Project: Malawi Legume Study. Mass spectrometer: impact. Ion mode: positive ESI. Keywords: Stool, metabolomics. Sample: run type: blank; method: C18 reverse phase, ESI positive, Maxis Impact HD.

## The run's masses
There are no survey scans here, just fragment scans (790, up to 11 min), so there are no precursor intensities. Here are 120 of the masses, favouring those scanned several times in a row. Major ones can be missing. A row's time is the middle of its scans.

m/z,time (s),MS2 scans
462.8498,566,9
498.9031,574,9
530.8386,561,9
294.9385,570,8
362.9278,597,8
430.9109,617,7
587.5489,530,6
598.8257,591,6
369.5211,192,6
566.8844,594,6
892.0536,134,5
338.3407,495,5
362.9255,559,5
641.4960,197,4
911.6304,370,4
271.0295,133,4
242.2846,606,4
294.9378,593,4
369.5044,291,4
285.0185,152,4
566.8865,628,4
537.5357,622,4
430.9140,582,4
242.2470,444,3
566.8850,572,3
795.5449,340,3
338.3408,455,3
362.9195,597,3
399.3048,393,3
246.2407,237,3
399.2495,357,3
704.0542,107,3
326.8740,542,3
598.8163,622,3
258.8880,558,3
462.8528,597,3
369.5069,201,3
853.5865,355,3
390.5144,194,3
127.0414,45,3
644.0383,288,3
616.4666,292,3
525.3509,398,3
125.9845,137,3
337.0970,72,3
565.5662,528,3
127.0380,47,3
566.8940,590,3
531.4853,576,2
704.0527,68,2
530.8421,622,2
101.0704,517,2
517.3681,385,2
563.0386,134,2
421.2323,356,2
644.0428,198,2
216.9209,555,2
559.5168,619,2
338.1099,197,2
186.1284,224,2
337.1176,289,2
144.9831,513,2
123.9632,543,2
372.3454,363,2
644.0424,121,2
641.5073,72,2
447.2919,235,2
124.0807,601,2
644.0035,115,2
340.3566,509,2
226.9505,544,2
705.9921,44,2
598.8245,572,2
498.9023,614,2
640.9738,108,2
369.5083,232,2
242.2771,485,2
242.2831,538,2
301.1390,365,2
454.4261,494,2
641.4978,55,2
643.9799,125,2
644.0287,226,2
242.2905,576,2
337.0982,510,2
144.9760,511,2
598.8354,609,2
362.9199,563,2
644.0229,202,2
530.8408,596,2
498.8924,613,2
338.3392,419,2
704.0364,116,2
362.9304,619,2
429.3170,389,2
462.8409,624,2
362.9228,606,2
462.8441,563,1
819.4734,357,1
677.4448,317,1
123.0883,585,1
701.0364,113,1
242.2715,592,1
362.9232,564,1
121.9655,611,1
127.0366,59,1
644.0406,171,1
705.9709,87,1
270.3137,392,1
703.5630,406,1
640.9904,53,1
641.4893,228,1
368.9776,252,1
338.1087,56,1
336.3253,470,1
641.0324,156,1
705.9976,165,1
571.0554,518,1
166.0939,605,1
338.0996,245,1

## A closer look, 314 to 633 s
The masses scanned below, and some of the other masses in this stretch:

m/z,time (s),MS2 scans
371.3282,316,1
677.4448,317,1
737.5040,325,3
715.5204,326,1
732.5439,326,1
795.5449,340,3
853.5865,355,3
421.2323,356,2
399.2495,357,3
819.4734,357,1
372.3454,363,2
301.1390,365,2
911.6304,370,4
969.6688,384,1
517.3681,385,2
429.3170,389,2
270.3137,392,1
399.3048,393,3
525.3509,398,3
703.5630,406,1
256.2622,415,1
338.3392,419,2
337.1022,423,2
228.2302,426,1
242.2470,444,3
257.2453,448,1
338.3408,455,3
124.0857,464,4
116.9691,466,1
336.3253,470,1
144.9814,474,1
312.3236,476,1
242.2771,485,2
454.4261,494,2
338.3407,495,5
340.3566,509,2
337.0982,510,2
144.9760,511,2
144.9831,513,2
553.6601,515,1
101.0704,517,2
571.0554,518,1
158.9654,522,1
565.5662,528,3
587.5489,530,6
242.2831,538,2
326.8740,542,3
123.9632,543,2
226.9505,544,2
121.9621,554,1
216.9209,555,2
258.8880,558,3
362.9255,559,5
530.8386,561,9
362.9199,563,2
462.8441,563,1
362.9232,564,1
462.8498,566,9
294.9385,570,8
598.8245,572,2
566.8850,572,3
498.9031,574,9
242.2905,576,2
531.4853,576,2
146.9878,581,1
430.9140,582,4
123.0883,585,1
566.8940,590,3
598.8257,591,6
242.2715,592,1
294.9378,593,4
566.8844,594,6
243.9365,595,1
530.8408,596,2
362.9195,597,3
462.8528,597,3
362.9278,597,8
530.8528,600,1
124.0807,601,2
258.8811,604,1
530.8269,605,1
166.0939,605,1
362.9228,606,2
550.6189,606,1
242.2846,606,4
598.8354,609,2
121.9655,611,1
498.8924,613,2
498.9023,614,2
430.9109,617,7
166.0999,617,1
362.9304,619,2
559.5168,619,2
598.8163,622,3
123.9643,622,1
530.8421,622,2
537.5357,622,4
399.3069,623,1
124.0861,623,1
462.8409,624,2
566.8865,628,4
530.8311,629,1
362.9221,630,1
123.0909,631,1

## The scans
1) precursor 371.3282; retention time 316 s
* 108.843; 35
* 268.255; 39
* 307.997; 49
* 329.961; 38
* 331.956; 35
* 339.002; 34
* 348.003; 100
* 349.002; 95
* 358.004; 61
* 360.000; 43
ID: Best ion formula, uncertain: C21H43N2O3+. A better scan would help confirm this. Much of the strong signal is not assigned to this ion.

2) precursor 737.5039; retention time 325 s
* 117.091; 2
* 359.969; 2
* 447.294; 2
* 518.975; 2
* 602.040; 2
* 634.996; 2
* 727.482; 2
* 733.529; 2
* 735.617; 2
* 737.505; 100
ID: Ion formula C36H74NaO13+; adduct and structure open. This ion alone may not settle the call.

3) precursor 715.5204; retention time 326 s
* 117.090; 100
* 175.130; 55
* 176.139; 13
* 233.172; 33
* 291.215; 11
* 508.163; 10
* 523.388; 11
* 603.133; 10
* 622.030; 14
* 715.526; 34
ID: Best ion formula, uncertain: C36H75O13+.

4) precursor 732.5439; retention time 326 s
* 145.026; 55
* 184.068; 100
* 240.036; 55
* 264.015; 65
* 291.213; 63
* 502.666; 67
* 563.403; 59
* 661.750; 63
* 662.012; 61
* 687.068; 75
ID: Best ion formula, uncertain: C36H78NO13+. A better scan would help confirm this. Much of the strong signal is not assigned to this ion.

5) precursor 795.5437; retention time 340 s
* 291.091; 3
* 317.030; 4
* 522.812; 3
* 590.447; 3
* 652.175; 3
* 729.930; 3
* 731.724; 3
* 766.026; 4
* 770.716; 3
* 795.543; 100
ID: Best ion formula, uncertain: C39H80NaO14+. This ion alone may not settle the call.

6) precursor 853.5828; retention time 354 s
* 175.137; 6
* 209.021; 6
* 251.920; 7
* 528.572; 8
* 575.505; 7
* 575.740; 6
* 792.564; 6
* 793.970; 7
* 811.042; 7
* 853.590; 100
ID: Best ion formula, uncertain: C42H86NaO15+. This ion alone may not settle the call.

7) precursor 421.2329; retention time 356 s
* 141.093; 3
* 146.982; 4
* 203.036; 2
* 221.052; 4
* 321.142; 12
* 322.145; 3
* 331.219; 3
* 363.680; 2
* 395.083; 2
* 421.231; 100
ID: Tentatively Tri(butoxyethyl)phosphate, CCCCOCCOP(=O)(OCCOCCCC)OCCOCCCC (C18H39O7P, [M+Na]+).

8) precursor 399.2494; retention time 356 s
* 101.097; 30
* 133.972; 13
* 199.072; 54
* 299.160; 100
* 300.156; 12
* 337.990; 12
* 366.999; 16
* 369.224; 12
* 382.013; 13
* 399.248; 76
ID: Appears at about the same time as scan 7, and together they fit one molecule, C18H39O7P, as [M+Na]+ there and [M+H]+ here. Tentatively Tri(butoxyethyl)phosphate, CCCCOCCOP(=O)(OCCOCCCC)OCCOCCCC (C18H39O7P, [M+H]+). Estimated probability 0.58. Class: Organic phosphoric acids and derivatives.
Assigned peaks:
- 399.248 = C18H40O7P+ precursor
- 299.160 = C12H28O6P+ (loss of C6H12O)
- 199.072 = C6H16O5P+
- 101.097 = C6H13O+
Possible structures for C18H39O7P [M+H]+ (probability):
- 0.73 Tri(butoxyethyl)phosphate, CCCCOCCOP(=O)(OCCOCCCC)OCCOCCCC
- 0.04 tris[1-(2-methylpropoxy)ethyl] phosphate, CC(C)COC(C)OP(=O)(OC(C)OCC(C)C)OC(C)OCC(C)C
- 0.23 other

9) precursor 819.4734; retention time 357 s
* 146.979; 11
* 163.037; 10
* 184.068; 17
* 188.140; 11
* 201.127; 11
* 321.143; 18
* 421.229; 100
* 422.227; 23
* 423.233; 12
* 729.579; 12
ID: Comes out with scan 7, and the two masses fit one molecule, C18H39O7P, as [M+Na]+ there and [2M+Na]+ here. The ion is then C36H78NaO14P2+.
Assigned peaks:
- 201.127 = C14H17O+

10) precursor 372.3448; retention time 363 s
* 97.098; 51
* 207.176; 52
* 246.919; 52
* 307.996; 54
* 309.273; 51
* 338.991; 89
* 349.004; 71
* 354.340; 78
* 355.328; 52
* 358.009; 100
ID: Best ion formula, uncertain: C22H46NO3+. A better scan would help confirm this. Much of the strong signal is not assigned to this ion.

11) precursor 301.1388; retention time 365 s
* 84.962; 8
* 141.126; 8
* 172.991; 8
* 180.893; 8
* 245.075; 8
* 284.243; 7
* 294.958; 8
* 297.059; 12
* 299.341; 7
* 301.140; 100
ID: Best ion formula, uncertain: C16H22NaO4+. A better scan would help confirm this.

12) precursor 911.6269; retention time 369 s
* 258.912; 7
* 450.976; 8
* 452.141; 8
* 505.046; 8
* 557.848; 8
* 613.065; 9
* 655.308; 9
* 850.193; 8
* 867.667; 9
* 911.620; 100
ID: Best ion formula, uncertain: C45H92NaO16+. This ion alone may not settle the call.

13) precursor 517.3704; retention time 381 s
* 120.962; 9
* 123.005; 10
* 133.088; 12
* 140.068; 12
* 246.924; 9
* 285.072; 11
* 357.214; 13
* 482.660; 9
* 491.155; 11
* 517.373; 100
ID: Best ion formula, uncertain: C26H54NaO8+. This ion alone may not settle the call.

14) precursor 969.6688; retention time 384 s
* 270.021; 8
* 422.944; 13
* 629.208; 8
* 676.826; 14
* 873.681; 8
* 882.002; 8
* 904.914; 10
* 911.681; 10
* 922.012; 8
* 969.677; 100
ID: Ion formula C48H98NaO17+; adduct and structure open. This ion alone may not settle the call.

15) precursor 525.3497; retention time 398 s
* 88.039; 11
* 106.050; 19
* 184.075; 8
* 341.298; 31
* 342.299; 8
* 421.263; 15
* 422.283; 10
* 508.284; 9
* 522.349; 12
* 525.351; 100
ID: No confident match or formula.

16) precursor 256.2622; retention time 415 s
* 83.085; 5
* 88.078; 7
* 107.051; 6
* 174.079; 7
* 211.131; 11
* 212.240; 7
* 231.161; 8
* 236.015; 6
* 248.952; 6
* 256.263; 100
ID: Best ion formula, uncertain: C16H34NO+. A better scan would help confirm this.

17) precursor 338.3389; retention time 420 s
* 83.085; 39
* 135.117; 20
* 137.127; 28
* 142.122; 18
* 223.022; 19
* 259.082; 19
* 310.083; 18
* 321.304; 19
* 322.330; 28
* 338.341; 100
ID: Unassigned.

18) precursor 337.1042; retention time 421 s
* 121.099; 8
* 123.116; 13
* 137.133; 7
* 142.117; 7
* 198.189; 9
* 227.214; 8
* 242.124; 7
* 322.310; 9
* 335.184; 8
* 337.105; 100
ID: Best ion formula, uncertain: C18H18NaO5+. A better scan would help confirm this.

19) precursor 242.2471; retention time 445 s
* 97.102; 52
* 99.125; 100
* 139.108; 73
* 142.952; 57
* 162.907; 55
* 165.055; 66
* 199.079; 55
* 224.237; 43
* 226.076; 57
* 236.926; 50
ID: Best ion formula, uncertain: C15H32NO+. A better scan would help confirm this.

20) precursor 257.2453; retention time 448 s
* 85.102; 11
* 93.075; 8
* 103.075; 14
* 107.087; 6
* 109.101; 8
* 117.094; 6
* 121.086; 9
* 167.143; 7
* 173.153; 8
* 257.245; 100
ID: Unassigned.

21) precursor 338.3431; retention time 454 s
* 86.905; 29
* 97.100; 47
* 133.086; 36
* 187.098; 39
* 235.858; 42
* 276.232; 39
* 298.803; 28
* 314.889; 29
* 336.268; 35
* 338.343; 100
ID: Best ion formula, uncertain: C22H44NO+. A better scan would help confirm this.

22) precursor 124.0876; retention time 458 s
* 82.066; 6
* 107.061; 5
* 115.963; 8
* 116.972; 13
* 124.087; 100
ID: Ion C6H10N3+, likely [M+H]+ of C6H9N3; structure open.

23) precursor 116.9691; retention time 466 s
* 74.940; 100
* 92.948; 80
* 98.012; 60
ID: Likely inorganic or metal-containing ion. A better scan would help confirm this. Estimated probability 0.64.

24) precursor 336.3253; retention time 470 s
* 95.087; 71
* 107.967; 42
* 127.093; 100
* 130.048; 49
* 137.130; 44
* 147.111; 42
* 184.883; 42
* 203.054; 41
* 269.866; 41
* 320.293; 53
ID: Ion formula C22H42NO+; adduct and structure open. A better scan would help confirm this. Much of the strong signal is not assigned to this ion.

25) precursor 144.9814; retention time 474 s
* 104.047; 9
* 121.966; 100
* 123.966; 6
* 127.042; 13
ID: Best ion formula, uncertain: C2H7ClO3P+. Much of the strong signal is not assigned to this ion.

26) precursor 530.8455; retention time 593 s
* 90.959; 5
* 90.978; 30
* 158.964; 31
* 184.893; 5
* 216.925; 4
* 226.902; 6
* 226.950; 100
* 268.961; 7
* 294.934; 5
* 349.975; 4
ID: Likely inorganic or metal-containing ion. Estimated probability 0.80.

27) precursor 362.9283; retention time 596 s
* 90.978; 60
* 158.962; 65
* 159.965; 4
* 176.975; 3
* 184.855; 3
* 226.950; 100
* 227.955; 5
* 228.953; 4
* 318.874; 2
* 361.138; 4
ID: Likely salt cluster ion. Estimated probability 0.80.

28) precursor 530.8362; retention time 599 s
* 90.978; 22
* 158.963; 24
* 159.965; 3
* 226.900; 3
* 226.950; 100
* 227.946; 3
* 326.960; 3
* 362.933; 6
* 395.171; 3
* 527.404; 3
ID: Likely inorganic or metal-containing ion. Estimated probability 0.80.

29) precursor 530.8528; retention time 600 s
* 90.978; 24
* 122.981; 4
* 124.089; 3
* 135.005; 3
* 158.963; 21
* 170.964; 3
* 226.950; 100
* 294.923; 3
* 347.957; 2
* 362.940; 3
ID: Likely inorganic or metal-containing ion. Estimated probability 0.80.

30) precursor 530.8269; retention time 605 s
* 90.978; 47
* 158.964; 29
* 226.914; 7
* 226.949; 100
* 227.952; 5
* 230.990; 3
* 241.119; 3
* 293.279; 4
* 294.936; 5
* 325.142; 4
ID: Likely inorganic or metal-containing ion. Estimated probability 0.80.

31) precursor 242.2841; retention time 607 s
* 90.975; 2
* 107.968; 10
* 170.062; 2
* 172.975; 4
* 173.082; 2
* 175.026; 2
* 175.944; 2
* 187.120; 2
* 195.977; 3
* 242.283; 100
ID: Best ion formula, uncertain: C16H36N+.

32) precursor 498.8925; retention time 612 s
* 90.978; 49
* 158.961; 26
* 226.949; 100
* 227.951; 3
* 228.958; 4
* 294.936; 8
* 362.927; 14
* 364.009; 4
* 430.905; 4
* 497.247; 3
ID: Likely inorganic or metal-containing ion. Estimated probability 0.80.

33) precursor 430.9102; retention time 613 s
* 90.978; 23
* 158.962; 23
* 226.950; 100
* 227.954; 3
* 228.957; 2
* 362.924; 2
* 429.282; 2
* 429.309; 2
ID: Likely salt cluster ion. Estimated probability 0.80.

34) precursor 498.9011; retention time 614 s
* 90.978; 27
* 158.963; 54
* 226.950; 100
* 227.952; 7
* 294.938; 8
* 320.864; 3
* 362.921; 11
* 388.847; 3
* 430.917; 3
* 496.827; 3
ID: Likely salt cluster ion. Estimated probability 0.80.

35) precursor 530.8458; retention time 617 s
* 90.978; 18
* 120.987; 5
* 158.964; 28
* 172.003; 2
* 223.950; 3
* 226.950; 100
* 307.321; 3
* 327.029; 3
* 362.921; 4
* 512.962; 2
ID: Likely inorganic or metal-containing ion. Estimated probability 0.80.

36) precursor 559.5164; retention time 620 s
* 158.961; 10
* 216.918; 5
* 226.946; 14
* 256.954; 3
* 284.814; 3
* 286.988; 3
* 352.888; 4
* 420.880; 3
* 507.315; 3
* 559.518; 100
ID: Best ion formula, uncertain: C34H68N2NaO2+. This ion alone may not settle the call.

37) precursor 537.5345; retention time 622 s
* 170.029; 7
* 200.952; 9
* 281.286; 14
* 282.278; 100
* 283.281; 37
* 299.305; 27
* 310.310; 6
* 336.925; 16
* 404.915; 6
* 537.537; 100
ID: Best ion formula, uncertain: C34H69N2O2+. Estimated probability 0.61.
Assigned peaks:
- 537.537 = C34H69N2O2+ precursor
- 310.310 = C20H40NO+
- 299.305 = C18H39N2O+
- 282.278 = C18H36NO+
Possible structures for C34H68N2O2 [M+H]+ (probability):
- 0.38 N-[2-(hexadecanoylamino)ethyl]hexadecanamide, CCCCCCCCCCCCCCCC(=O)NCCNC(=O)CCCCCCCCCCCCCCC
- 0.62 other

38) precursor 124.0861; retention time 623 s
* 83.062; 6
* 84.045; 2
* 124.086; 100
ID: Best ion formula, uncertain: C6H10N3+. A better scan would help confirm this.

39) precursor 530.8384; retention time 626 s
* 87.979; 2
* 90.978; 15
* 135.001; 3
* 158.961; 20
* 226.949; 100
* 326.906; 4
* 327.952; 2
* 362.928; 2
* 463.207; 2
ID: Probably not a sample metabolite as such: salt cluster ion, C5H9O12Cl2Na7K+. A better scan would help confirm this. Estimated probability 0.83.

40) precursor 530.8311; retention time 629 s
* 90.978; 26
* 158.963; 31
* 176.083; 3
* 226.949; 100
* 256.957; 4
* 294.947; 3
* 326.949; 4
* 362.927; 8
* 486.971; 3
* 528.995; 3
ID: Likely inorganic or metal-containing ion. Estimated probability 0.80.

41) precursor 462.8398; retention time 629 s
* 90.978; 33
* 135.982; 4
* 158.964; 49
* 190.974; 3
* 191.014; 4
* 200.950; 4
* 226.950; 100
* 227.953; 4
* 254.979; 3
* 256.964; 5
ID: Likely inorganic or metal-containing ion. Estimated probability 0.80.

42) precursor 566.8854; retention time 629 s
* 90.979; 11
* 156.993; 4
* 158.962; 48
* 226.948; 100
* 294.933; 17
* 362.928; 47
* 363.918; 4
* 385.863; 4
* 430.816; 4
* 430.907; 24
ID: Likely salt cluster ion. Estimated probability 0.80.

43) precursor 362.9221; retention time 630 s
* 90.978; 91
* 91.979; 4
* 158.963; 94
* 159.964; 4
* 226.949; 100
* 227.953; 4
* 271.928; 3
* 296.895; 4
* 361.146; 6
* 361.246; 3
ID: Likely inorganic or metal-containing ion. Estimated probability 0.80.

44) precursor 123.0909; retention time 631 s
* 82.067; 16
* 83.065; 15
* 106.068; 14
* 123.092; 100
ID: Best ion formula, uncertain: C7H11N2+. A better scan would help confirm this.

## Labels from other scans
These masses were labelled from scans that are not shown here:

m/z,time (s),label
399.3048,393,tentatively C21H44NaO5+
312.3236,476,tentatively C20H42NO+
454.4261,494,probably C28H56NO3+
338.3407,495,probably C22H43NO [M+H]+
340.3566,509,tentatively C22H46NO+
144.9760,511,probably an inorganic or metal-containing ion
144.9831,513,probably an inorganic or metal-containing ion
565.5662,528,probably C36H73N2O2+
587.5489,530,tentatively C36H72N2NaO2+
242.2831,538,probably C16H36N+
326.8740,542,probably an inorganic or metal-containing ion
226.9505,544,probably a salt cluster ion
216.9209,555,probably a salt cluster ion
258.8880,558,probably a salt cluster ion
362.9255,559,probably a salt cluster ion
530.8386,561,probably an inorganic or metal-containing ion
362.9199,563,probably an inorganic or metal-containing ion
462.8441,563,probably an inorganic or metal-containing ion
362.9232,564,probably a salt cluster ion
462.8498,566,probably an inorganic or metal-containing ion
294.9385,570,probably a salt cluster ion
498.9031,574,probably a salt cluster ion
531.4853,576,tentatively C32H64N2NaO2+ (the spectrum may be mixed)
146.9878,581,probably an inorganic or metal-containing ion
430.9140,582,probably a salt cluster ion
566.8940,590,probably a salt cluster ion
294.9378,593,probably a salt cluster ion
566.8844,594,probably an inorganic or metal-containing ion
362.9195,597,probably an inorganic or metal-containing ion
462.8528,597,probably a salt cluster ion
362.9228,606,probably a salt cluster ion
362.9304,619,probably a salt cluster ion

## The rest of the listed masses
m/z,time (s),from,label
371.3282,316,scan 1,tentatively C21H43N2O3+ (the spectrum may be mixed)
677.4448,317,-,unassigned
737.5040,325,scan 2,probably C36H74NaO13+
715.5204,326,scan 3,tentatively C36H75O13+
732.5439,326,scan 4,tentatively C36H78NO13+ (the spectrum may be mixed)
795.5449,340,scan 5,tentatively C39H80NaO14+
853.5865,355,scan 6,tentatively C42H86NaO15+
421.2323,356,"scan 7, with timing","probably [M+Na]+ of the molecule that gives 399.2495 (tentatively Tri(butoxyethyl)phosphate), usually a lab contaminant"
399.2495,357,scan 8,"tentatively Tri(butoxyethyl)phosphate, C18H39O7P [M+H]+, usually a lab contaminant"
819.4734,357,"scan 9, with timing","probably [2M+Na]+ of the molecule that gives 399.2495 (tentatively Tri(butoxyethyl)phosphate), usually a lab contaminant"
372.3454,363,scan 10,tentatively C22H46NO3+ (the spectrum may be mixed)
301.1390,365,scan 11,tentatively C16H22NaO4+
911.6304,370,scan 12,tentatively C45H92NaO16+
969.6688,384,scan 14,probably C48H98NaO17+
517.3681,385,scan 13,tentatively C26H54NaO8+
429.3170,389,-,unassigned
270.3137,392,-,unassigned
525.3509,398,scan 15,unassigned
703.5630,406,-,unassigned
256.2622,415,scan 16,tentatively C16H34NO+
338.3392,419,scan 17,unassigned
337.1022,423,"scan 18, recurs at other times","tentatively C18H18NaO5+ (perhaps background, or a peak's tail)"
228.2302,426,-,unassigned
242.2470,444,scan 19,tentatively C15H32NO+
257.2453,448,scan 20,unassigned
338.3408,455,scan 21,tentatively C22H44NO+
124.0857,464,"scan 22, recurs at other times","probably C6H9N3 [M+H]+ (perhaps background, or a peak's tail)"
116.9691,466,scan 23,probably an inorganic or metal-containing ion
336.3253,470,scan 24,probably C22H42NO+ (the spectrum may be mixed)
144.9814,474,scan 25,tentatively C2H7ClO3P+ (the spectrum may be mixed)
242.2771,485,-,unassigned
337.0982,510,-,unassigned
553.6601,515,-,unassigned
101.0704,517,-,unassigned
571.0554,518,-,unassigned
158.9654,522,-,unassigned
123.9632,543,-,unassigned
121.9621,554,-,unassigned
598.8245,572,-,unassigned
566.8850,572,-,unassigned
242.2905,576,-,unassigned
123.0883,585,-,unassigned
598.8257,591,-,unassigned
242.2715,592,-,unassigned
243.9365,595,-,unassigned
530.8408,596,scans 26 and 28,probably an inorganic or metal-containing ion
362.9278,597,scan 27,probably a salt cluster ion
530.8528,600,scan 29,probably an inorganic or metal-containing ion
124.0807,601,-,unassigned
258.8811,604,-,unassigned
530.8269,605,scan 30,probably an inorganic or metal-containing ion
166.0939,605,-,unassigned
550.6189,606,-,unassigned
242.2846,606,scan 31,tentatively C16H36N+
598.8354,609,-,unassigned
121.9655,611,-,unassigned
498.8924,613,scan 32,probably an inorganic or metal-containing ion
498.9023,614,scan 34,probably a salt cluster ion
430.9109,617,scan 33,probably a salt cluster ion
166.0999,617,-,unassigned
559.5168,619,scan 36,tentatively C34H68N2NaO2+
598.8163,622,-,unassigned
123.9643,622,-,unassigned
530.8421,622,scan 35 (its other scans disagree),probably an inorganic or metal-containing ion
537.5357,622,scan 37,tentatively C34H69N2O2+
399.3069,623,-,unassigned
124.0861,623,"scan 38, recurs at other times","tentatively C6H10N3+ (perhaps background, or a peak's tail)"
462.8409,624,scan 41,probably an inorganic or metal-containing ion
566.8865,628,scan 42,probably a salt cluster ion
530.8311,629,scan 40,probably an inorganic or metal-containing ion
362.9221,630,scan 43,probably an inorganic or metal-containing ion
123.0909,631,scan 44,tentatively C7H11N2+

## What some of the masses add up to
- At 357 s, 3 masses probably come from one molecule, tentatively Tri(butoxyethyl)phosphate (C18H39O7P), usually a lab contaminant: 399.2495 [M+H]+, 421.2323 [M+Na]+ and 819.4734 [2M+Na]+.